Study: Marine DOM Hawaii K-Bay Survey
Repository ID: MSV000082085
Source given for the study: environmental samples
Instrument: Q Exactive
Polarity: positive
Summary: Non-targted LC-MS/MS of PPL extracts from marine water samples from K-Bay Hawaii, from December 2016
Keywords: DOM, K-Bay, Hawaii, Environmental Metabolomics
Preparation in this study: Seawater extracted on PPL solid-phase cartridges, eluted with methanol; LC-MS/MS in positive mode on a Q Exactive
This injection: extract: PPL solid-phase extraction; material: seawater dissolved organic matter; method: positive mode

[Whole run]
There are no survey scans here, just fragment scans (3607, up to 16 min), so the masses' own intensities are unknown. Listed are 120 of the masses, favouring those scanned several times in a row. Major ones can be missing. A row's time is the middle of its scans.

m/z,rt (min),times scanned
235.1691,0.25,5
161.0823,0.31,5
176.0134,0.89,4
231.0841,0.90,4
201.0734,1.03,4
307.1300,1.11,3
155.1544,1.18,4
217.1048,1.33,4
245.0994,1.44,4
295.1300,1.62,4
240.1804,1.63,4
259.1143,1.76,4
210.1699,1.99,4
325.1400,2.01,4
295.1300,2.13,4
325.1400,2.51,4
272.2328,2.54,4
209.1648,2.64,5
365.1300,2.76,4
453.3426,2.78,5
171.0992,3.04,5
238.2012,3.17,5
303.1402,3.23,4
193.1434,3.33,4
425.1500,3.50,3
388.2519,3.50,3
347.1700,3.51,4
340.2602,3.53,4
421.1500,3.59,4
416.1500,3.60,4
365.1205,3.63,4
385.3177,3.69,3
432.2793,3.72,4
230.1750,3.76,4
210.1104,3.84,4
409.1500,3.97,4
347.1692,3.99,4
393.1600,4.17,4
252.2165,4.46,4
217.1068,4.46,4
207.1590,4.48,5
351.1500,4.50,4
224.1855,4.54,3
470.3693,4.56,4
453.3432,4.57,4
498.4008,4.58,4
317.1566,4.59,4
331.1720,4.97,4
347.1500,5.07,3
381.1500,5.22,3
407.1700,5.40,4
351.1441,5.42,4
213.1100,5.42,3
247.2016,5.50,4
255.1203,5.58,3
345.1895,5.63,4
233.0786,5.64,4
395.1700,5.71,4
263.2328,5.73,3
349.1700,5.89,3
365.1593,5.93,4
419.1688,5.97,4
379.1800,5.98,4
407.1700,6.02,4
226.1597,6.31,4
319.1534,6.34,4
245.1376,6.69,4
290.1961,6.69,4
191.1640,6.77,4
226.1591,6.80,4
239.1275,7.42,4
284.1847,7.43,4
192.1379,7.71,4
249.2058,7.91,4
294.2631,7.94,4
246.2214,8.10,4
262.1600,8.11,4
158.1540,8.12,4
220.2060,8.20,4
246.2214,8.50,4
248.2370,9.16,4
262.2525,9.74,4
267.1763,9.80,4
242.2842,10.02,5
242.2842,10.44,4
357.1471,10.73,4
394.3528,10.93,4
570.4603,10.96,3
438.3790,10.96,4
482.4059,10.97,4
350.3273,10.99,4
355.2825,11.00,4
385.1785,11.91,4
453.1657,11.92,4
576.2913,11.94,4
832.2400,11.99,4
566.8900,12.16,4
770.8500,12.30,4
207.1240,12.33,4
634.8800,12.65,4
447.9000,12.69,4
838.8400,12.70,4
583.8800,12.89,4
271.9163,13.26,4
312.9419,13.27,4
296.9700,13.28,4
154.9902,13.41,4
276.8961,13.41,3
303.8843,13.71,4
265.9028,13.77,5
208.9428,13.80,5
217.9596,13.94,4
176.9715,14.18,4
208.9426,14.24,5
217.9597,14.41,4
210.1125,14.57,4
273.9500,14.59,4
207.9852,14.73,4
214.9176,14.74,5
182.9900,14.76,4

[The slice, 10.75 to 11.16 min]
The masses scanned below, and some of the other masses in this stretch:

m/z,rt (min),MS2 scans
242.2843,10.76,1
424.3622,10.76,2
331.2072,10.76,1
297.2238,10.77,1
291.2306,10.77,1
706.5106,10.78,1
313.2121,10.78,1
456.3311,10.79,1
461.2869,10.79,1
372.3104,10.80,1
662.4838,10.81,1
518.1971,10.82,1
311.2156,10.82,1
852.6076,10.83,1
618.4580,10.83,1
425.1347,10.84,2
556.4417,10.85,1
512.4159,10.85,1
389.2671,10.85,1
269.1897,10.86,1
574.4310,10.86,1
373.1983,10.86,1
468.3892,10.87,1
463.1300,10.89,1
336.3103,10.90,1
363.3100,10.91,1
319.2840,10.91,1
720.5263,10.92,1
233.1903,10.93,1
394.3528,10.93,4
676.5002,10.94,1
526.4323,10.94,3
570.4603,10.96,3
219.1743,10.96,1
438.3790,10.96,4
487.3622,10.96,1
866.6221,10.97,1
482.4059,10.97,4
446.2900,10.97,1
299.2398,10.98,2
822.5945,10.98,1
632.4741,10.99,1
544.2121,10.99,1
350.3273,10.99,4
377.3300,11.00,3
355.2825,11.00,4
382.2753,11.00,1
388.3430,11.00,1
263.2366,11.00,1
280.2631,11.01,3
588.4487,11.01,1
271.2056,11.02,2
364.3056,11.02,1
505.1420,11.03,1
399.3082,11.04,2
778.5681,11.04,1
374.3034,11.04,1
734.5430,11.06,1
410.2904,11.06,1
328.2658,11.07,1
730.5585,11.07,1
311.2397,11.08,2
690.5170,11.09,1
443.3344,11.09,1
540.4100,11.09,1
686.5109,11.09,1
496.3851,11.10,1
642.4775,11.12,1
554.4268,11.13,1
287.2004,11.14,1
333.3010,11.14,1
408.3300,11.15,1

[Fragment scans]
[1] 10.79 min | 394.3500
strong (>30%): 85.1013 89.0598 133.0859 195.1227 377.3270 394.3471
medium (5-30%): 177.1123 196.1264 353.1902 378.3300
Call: Fragments with one fitting formula: 89.0598 C4H9O2+, 85.1013 C6H13+. Commonly read as 89.0598 (polyethylene glycol unit), though other structures fit.

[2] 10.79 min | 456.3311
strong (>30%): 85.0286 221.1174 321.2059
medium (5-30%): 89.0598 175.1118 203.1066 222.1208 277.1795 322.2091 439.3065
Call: Tentative composition C25H46NO6+.
Annotated peaks:
  85.0286 C4H5O2+
  175.1118 C12H15O+
  203.1066 C13H15O2+
  221.1174 C13H17O3+
  439.3065 C25H43O6+ (NH3 lost)

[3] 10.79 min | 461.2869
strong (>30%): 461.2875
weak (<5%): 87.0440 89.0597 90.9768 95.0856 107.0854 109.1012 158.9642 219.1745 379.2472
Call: Tentative composition C25H42NaO6+. Another ion of the same compound would help confirm this.
Annotated peaks:
  87.0440 C4H7O2+
  95.0856 C7H11+
  107.0854 C8H11+
  109.1012 C8H13+
  219.1745 C15H23O+
  461.2875 precursor

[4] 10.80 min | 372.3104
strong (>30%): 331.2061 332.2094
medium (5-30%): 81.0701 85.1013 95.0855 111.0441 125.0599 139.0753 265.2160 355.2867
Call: Tentative composition C21H42NO4+. Much of the strong signal is not assigned to this ion.

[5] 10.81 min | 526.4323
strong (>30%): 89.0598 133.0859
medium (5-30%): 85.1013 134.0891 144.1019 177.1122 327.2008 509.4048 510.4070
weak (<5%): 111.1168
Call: Ion C27H60NO8+, likely [M+NH4]+ of C27H56O8; structure open.
Structure candidates for C27H56O8 [M+NH4]+, most likely first:
  CCCCCCCCCCCCCOCCOCCOCCOCCOCCOCCOCCO (19%)
  CCCCCCCCCCCC(C)OCCOCCOCCOCCOCCOCCOCCO (in silico) (10%)
  other (71%)
Annotated peaks:
  85.1013 C6H13+
  111.1168 C8H15+
  327.2008 C14H31O8+
  509.4048 C27H57O8+ (NH3 lost)

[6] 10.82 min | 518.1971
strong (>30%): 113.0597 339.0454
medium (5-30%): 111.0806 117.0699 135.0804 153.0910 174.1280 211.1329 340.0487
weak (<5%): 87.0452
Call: Fragments with one fitting formula: 174.1280 C12H16N+, 117.0699 C9H9+. Formula candidates: C21H32N3O12+ 0.19.

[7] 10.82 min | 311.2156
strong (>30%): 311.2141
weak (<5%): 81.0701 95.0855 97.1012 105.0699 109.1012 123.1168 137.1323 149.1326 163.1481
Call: Fragments with one fitting formula: 163.1481 C12H19+, 149.1326 C11H17+, 137.1323 C10H17+, 123.1168 C9H15+, 109.1012 C8H13+, 105.0699 C8H9+, 97.1012 C7H13+, 95.0855 C7H11+, 81.0701 C6H9+.

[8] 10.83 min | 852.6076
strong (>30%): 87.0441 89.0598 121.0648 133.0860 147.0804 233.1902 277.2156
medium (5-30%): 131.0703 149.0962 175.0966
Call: Tentative composition C44H86NO14+.
Annotated peaks:
  87.0441 C4H7O2+
  89.0598 C4H9O2+
  121.0648 C8H9O+
  131.0703 C6H11O3+
  133.0860 C6H13O3+
  147.0804 C10H11O+
  149.0962 C10H13O+
  175.0966 C8H15O4+
  233.1902 C16H25O+
  277.2156 C18H29O2+

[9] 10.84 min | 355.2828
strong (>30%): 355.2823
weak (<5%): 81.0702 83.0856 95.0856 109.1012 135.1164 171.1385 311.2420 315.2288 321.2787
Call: Ion C19H40NaO4+, likely [M+Na]+ of C19H40O4; structure open. Class: Organooxygen compounds. Another ion of the same compound would help confirm this.
Annotated peaks:
  81.0702 C6H9+
  83.0856 C6H11+
  95.0856 C7H11+
  109.1012 C8H13+
  135.1164 C10H15+
  171.1385 C10H19O2+
  355.2823 precursor

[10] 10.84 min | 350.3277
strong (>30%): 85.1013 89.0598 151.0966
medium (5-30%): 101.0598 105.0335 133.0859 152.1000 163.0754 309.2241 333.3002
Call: Appears at about the same time as scan 9, and the two masses fit one molecule, C19H40O4, as [M+Na]+ there and [M+NH4]+ here. Tentatively 2-[2-(2-tridecoxyethoxy)ethoxy]ethanol, CCCCCCCCCCCCCOCCOCCOCCO or a related isomer (C19H40O4, [M+NH4]+).
Annotated peaks:
  85.1013 C6H13+
  101.0598 C5H9O2+
  151.0966 C6H15O4+
  333.3002 C19H41O4+ (NH3 lost)

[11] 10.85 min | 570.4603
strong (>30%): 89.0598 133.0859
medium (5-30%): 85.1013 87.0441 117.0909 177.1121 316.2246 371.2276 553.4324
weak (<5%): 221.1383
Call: Level 3: related to the [M+NH4]+ ion of Polidocanol, CCCCCCCCCCCCOCCOCCOCCOCCOCCOCCOCCOCCOCCO, with -CH2O (-30.0106 Da). Likely C29H60O9, observed as [M+NH4]+. Treat the relationship as a lead only.
Annotated peaks:
  85.1013 C6H13+
  87.0441 C4H7O2+
  89.0598 C4H9O2+
  117.0909 C6H13O2+
  133.0859 C6H13O3+
  177.1121 C8H17O4+
  221.1383 C10H21O5+
  371.2276 C16H35O9+
  553.4324 C29H61O9+ (NH3 lost)

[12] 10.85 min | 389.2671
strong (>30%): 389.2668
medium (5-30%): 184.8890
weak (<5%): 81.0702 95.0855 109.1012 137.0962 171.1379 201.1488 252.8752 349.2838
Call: Tentative composition C22H38NaO4+. Another ion of the same compound would help confirm this.
Annotated peaks:
  81.0702 C6H9+
  95.0855 C7H11+
  109.1012 C8H13+
  137.0962 C9H13O+
  171.1379 C10H19O2+
  201.1488 C11H21O3+
  389.2668 precursor

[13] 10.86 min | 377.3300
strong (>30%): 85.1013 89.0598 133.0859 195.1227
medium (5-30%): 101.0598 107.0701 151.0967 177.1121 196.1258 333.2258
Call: Fragments with one fitting formula: 107.0701 C4H11O3+, 89.0598 C4H9O2+, 85.1013 C6H13+. Commonly read as 89.0598 (polyethylene glycol unit), though other structures fit.

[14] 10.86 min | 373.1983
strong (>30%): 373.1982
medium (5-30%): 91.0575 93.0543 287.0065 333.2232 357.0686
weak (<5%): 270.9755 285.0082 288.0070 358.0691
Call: Fragments with one fitting formula: 93.0543 C3H9O3+.

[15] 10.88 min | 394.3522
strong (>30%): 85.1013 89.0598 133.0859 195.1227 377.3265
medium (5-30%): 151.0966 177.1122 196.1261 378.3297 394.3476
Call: Ion C21H48NO5+, likely [M+NH4]+ of C21H44O5; structure open. This scan alone may not settle the call.
Structure candidates for C21H44O5 [M+NH4]+, most likely first:
  2-[2-[2-(2-tridecoxyethoxy)ethoxy]ethoxy]ethanol, CCCCCCCCCCCCCOCCOCCOCCOCCO (12%)
  2-[2-[2-(2-tridecan-7-yloxyethoxy)ethoxy]ethoxy]ethanol, CCCCCCC(CCCCCC)OCCOCCOCCOCCO (6%)
  CCCCCCCCCCCC(C)OCCOCCOCCOCCO (in silico) (4%)
  other (78%)
Annotated peaks:
  85.1013 C6H13+
  151.0966 C6H15O4+
  195.1227 C8H19O5+
  377.3265 C21H45O5+ (NH3 lost)

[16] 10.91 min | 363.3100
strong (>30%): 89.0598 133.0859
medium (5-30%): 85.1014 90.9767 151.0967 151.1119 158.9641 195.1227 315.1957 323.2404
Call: Tentatively 3,6,9,12-Tetraoxatetracosan-1-ol, CCCCCCCCCCCCOCCOCCOCCOCCO or a related isomer (C20H42O5, [M+H]+). Class: Organooxygen compounds.
Structure candidates for C20H42O5 [M+H]+, most likely first:
  3,6,9,12-Tetraoxatetracosan-1-ol, CCCCCCCCCCCCOCCOCCOCCOCCO (29%)
  2-[2-[2-[2-(3-methylundecoxy)ethoxy]ethoxy]ethoxy]ethanol, CCCCCCCCC(C)CCOCCOCCOCCOCCO (3%)
  other (68%)
Annotated peaks:
  85.1014 C6H13+
  151.0967 C6H15O4+
  151.1119 C10H15O+
  195.1227 C8H19O5+

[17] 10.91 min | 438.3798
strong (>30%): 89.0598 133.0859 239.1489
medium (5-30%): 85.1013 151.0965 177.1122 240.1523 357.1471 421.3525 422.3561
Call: Ion C23H52NO6+, likely [M+NH4]+ of C23H48O6; structure open.
Annotated peaks:
  85.1013 C6H13+
  151.0965 C6H15O4+
  239.1489 C10H23O6+
  421.3525 C23H49O6+ (NH3 lost)

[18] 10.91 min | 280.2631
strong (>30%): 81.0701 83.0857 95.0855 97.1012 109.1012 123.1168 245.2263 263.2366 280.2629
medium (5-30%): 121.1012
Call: Probably FA 18:2 amide, C18H33NO, as [M+H]+.
Annotated peaks:
  81.0701 C6H9+
  83.0857 C6H11+
  95.0855 C7H11+
  97.1012 C7H13+
  109.1012 C8H13+
  121.1012 C9H13+
  123.1168 C9H15+
  245.2263 C18H29+ (H2O + NH3 lost)
  263.2366 C18H31O+ (NH3 lost)
  280.2629 precursor

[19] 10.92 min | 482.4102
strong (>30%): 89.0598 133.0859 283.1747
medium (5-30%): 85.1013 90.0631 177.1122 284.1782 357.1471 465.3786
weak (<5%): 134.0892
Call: Fragments with one fitting formula: 89.0598 C4H9O2+, 85.1013 C6H13+. Commonly read as 89.0598 (polyethylene glycol unit), though other structures fit.

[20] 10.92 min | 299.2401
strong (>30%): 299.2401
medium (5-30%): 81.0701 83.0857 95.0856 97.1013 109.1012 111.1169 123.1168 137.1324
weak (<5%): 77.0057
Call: Ion C18H35OS+, likely [M+H]+ of C18H34OS; structure open.
Annotated peaks:
  77.0057 C2H5OS+
  81.0701 C6H9+
  83.0857 C6H11+
  95.0856 C7H11+
  97.1013 C7H13+
  109.1012 C8H13+
  111.1169 C8H15+
  123.1168 C9H15+
  137.1324 C10H17+
  299.2401 precursor

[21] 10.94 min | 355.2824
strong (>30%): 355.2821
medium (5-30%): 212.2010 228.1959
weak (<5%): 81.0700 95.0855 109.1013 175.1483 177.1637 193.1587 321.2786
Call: Appears at about the same time as scan 10, and the two masses fit one molecule, C19H40O4, as [M+NH4]+ there and [M+Na]+ here. So this ion is probably C19H40NaO4+.
Annotated peaks:
  81.0700 C6H9+
  95.0855 C7H11+
  109.1013 C8H13+
  175.1483 C13H19+
  177.1637 C13H21+
  193.1587 C13H21O+
  355.2821 precursor

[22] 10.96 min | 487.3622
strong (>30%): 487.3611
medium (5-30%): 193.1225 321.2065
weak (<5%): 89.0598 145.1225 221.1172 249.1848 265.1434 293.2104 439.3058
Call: Tentative composition C25H52NaO7+. Another ion of the same compound would help confirm this.
Annotated peaks:
  145.1225 C8H17O2+
  193.1225 C12H17O2+
  249.1848 C16H25O2+
  487.3611 precursor

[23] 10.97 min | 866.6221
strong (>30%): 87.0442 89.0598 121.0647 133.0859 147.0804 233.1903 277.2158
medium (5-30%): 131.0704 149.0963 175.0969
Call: Tentative composition C45H88NO14+.
Annotated peaks:
  87.0442 C4H7O2+
  89.0598 C4H9O2+
  121.0647 C8H9O+
  131.0704 C6H11O3+
  133.0859 C6H13O3+
  147.0804 C10H11O+
  149.0963 C10H13O+
  175.0969 C8H15O4+
  233.1903 C16H25O+
  277.2158 C18H29O2+

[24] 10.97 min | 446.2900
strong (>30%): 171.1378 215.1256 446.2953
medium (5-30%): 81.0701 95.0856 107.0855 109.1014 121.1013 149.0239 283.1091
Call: Fragments with one fitting formula: 121.1013 C9H13+, 109.1014 C8H13+, 107.0855 C8H11+, 95.0856 C7H11+, 81.0701 C6H9+.

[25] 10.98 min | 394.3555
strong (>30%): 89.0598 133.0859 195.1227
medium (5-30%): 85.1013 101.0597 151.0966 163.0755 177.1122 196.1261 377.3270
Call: Ion C21H48NO5+, likely [M+NH4]+ of C21H44O5; structure open.
Structure candidates for C21H44O5 [M+NH4]+, most likely first:
  2-[2-[2-(2-tridecoxyethoxy)ethoxy]ethoxy]ethanol, CCCCCCCCCCCCCOCCOCCOCCOCCO (13%)
  2-[2-[2-(2-tridecan-7-yloxyethoxy)ethoxy]ethoxy]ethanol, CCCCCCC(CCCCCC)OCCOCCOCCOCCO (6%)
  CCCCCCCCCCCC(C)OCCOCCOCCOCCO (in silico) (4%)
  other (77%)
Annotated peaks:
  85.1013 C6H13+
  101.0597 C5H9O2+
  151.0966 C6H15O4+
  195.1227 C8H19O5+
  377.3270 C21H45O5+ (NH3 lost)

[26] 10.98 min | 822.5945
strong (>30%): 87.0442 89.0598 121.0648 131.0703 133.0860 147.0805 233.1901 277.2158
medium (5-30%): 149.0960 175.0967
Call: Ion C43H84NO13+, likely [M+NH4]+ of C43H80O13; structure open.
Annotated peaks:
  87.0442 C4H7O2+
  89.0598 C4H9O2+
  121.0648 C8H9O+
  131.0703 C6H11O3+
  133.0860 C6H13O3+
  147.0805 C10H11O+
  149.0960 C10H13O+
  175.0967 C8H15O4+
  233.1901 C16H25O+
  277.2158 C18H29O2+

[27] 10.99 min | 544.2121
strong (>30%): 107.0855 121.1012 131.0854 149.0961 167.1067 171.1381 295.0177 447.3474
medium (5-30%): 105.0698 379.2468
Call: Fragments with one fitting formula: 131.0854 C10H11+, 121.1012 C9H13+, 107.0855 C8H11+, 105.0698 C8H9+.

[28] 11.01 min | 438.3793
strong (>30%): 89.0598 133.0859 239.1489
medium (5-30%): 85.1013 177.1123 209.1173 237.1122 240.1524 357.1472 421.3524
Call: Ion C23H52NO6+, likely [M+NH4]+ of C23H48O6; structure open. Class: Organooxygen compounds.
Annotated peaks:
  85.1013 C6H13+
  239.1489 C10H23O6+
  421.3524 C23H49O6+ (NH3 lost)

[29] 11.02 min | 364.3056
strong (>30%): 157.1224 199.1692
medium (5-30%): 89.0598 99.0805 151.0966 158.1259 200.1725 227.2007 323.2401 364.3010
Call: Tentative composition C19H42NO5+.
Annotated peaks:
  99.0805 C6H11O+
  151.0966 C6H15O4+
  157.1224 C9H17O2+
  199.1692 C12H23O2+

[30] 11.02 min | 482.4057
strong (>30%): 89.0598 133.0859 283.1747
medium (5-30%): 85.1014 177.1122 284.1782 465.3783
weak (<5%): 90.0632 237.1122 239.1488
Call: Ion C25H56NO7+, likely [M+NH4]+ of C25H52O7; structure open. Class: Organooxygen compounds.
Structure candidates for C25H52O7 [M+NH4]+, most likely first:
  CCCCCCCCCCCCCOCCOCCOCCOCCOCCOCCO (27%)
  CCCCCCCCCCCC(C)OCCOCCOCCOCCOCCOCCO (in silico) (8%)
  other (65%)
Annotated peaks:
  85.1014 C6H13+
  239.1488 C10H23O6+
  283.1747 C12H27O7+
  465.3783 C25H53O7+ (NH3 lost)

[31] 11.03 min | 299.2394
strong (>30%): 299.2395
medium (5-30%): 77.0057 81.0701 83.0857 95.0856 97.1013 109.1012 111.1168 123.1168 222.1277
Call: Ion C18H35OS+, likely [M+H]+ of C18H34OS; structure open.
Annotated peaks:
  77.0057 C2H5OS+
  81.0701 C6H9+
  83.0857 C6H11+
  95.0856 C7H11+
  97.1013 C7H13+
  109.1012 C8H13+
  111.1168 C8H15+
  123.1168 C9H15+
  299.2395 precursor

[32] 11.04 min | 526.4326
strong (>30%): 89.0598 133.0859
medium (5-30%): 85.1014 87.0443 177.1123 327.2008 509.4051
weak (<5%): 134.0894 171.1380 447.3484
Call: Ion C27H60NO8+, likely [M+NH4]+ of C27H56O8; structure open.
Structure candidates for C27H56O8 [M+NH4]+, most likely first:
  CCCCCCCCCCCCCOCCOCCOCCOCCOCCOCCOCCO (19%)
  CCCCCCCCCCCC(C)OCCOCCOCCOCCOCCOCCOCCO (in silico) (10%)
  other (71%)
Annotated peaks:
  85.1014 C6H13+
  87.0443 C4H7O2+
  171.1380 C10H19O2+
  327.2008 C14H31O8+
  509.4051 C27H57O8+ (NH3 lost)

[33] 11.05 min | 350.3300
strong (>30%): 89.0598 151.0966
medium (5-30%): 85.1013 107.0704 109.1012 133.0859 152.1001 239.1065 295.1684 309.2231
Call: This mass peaks at the same time as that of scan 9, and the two masses fit one molecule, C19H40O4, as [M+Na]+ there and [M+NH4]+ here. From this scan alone: Fragments with one fitting formula: 109.1012 C8H13+, 107.0704 C4H11O3+, 89.0598 C4H9O2+, 85.1013 C6H13+. Commonly read as 89.0598 (polyethylene glycol unit), though other structures fit.

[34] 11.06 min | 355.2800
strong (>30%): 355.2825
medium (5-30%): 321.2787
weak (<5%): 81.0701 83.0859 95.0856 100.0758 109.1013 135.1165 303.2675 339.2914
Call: This mass peaks at the same time as that of scan 10, and together they fit one molecule, C19H40O4, as [M+NH4]+ there and [M+Na]+ here. The ion is then C19H40NaO4+.
Annotated peaks:
  81.0701 C6H9+
  83.0859 C6H11+
  95.0856 C7H11+
  109.1013 C8H13+
  135.1165 C10H15+
  355.2825 precursor

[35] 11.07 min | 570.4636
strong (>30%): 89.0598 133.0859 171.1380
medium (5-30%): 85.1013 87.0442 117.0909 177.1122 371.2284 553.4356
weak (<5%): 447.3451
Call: Fragments with one fitting formula: 89.0598 C4H9O2+, 87.0442 C4H7O2+, 85.1013 C6H13+. Commonly read as 89.0598 (polyethylene glycol unit), though other structures fit.

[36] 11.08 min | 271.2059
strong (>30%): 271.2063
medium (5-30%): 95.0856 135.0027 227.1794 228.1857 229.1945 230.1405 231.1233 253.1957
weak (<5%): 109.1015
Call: Tentative composition C19H27O+.
Annotated peaks:
  95.0856 C7H11+
  109.1015 C8H13+
  227.1794 C17H23+ (C2H4O lost)
  229.1945 C17H25+ (C2H2O lost)
  253.1957 C19H25+ (H2O lost)
  271.2063 precursor

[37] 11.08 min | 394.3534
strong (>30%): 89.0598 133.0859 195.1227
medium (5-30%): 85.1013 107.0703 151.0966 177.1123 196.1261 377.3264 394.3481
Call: Ion C21H48NO5+, likely [M+NH4]+ of C21H44O5; structure open. Class: Organooxygen compounds.
Structure candidates for C21H44O5 [M+NH4]+, most likely first:
  2-[2-[2-(2-tridecoxyethoxy)ethoxy]ethoxy]ethanol, CCCCCCCCCCCCCOCCOCCOCCOCCO (13%)
  2-[2-[2-(2-tridecan-7-yloxyethoxy)ethoxy]ethoxy]ethanol, CCCCCCC(CCCCCC)OCCOCCOCCOCCO (6%)
  CCCCCCCCCCCC(C)OCCOCCOCCOCCO (in silico) (4%)
  other (77%)
Annotated peaks:
  85.1013 C6H13+
  107.0703 C4H11O3+
  151.0966 C6H15O4+
  195.1227 C8H19O5+
  377.3264 C21H45O5+ (NH3 lost)

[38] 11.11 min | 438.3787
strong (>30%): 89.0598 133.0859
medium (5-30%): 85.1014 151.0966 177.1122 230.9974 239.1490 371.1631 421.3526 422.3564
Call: Ion C23H52NO6+, likely [M+NH4]+ of C23H48O6; structure open. Class: Organooxygen compounds.
Annotated peaks:
  85.1014 C6H13+
  151.0966 C6H15O4+
  239.1490 C10H23O6+
  421.3526 C23H49O6+ (NH3 lost)

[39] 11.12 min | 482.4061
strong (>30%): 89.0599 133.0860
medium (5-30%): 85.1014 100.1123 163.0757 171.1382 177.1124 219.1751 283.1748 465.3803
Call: Ion C25H56NO7+, likely [M+NH4]+ of C25H52O7; structure open.
Annotated peaks:
  85.1014 C6H13+
  163.0757 C10H11O2+
  171.1382 C10H19O2+
  219.1751 C15H23O+
  283.1748 C12H27O7+
  465.3803 C25H53O7+ (NH3 lost)

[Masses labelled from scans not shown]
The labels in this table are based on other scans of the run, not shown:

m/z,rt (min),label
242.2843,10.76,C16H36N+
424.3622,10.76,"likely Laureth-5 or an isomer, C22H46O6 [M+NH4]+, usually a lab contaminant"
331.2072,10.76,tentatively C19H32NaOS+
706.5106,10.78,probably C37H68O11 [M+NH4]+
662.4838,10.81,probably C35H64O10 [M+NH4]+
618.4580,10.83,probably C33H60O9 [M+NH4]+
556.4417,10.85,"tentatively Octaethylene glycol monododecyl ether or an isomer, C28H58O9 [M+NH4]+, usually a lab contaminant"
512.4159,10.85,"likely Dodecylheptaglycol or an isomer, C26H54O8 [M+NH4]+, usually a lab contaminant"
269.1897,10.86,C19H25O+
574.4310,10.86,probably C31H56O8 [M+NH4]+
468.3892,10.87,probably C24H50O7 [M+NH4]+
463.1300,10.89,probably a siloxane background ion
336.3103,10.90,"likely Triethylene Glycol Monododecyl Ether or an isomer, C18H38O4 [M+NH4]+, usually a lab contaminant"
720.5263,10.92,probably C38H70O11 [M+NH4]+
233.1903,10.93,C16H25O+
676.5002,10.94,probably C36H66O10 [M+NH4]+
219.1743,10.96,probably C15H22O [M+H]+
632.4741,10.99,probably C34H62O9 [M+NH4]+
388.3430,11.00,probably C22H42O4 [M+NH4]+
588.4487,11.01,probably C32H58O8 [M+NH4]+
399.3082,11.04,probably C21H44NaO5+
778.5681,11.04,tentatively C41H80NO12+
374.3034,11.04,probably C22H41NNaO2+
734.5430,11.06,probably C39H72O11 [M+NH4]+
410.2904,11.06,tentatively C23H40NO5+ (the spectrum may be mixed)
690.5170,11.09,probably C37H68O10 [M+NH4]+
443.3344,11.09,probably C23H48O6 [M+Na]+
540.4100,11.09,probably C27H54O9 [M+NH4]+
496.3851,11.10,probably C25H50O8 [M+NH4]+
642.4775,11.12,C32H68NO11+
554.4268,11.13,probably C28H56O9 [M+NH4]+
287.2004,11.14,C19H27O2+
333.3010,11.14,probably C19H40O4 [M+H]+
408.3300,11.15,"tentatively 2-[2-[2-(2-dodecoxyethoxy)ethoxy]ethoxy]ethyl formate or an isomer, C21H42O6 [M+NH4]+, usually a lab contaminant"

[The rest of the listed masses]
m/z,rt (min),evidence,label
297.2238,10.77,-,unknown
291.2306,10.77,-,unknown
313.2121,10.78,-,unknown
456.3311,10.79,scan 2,tentatively C25H46NO6+
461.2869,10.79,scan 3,tentatively C25H42NaO6+
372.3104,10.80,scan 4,tentatively C21H42NO4+ (the spectrum may be mixed)
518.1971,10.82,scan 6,unknown
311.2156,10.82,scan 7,unknown
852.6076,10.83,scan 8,tentatively C44H86NO14+
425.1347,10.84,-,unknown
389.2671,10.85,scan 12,tentatively C22H38NaO4+
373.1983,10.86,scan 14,unknown
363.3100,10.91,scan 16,"tentatively 3,6,9,12-Tetraoxatetracosan-1-ol or an isomer, C20H42O5 [M+H]+, usually a lab contaminant"
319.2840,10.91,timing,"probably [M+H]+ of the molecule that gives 336.3103 (likely Triethylene Glycol Monododecyl Ether or an isomer), usually a lab contaminant"
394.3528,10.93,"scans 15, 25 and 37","probably C21H44O5 [M+NH4]+, in a PEG-type series, so probably a contaminant"
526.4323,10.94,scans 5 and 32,"probably C27H56O8 [M+NH4]+, in a PEG-type series, so probably a contaminant"
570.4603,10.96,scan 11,"probably C29H60O9 [M+NH4]+, in a PEG-type series, so probably a contaminant"
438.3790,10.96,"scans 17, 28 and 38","probably C23H48O6 [M+NH4]+, in a PEG-type series, so probably a contaminant"
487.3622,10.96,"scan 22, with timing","probably [M+Na]+ of the molecule that gives 482.4059 (C25H52O7), in a PEG-type series, so probably a contaminant"
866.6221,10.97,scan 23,tentatively C45H88NO14+
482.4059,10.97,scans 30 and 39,"probably C25H52O7 [M+NH4]+, in a PEG-type series, so probably a contaminant"
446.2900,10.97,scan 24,unknown
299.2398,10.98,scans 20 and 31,probably C18H34OS [M+H]+
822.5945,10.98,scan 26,probably C43H80O13 [M+NH4]+
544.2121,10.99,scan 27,unknown
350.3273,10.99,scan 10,"tentatively 2-[2-(2-tridecoxyethoxy)ethoxy]ethanol or an isomer, C19H40O4 [M+NH4]+, usually a lab contaminant"
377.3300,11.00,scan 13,unknown
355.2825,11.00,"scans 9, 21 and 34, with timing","probably [M+Na]+ of the molecule that gives 350.3273 (tentatively 2-[2-(2-tridecoxyethoxy)ethoxy]ethanol or an isomer), usually a lab contaminant"
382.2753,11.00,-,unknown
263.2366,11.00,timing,probably [M+H-NH3]+ of the molecule that gives 280.2631 (likely FA 18:2 amide)
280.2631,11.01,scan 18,"likely FA 18:2 amide, C18H33NO [M+H]+"
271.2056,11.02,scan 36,tentatively C19H27O+
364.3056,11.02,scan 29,tentatively C19H42NO5+
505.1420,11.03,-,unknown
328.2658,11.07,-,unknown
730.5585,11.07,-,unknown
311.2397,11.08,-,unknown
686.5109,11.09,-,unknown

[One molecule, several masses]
- At 10.90 min, 2 masses probably come from one molecule, likely Triethylene Glycol Monododecyl Ether or an isomer (C18H38O4), usually a lab contaminant: 336.3103 [M+NH4]+ and 319.2840 [M+H]+.
- At 10.97 min, 2 masses probably come from one molecule, C25H52O7, in a PEG-type series, so probably a contaminant: 482.4059 [M+NH4]+ and 487.3622 [M+Na]+.
- At 10.99 min, 2 masses probably come from one molecule, tentatively 2-[2-(2-tridecoxyethoxy)ethoxy]ethanol or an isomer (C19H40O4), usually a lab contaminant: 350.3273 [M+NH4]+ and 355.2825 [M+Na]+.
- At 11.01 min, 2 masses probably come from one molecule, likely FA 18:2 amide (C18H33NO): 280.2631 [M+H]+ and 263.2366 [M+H-NH3]+.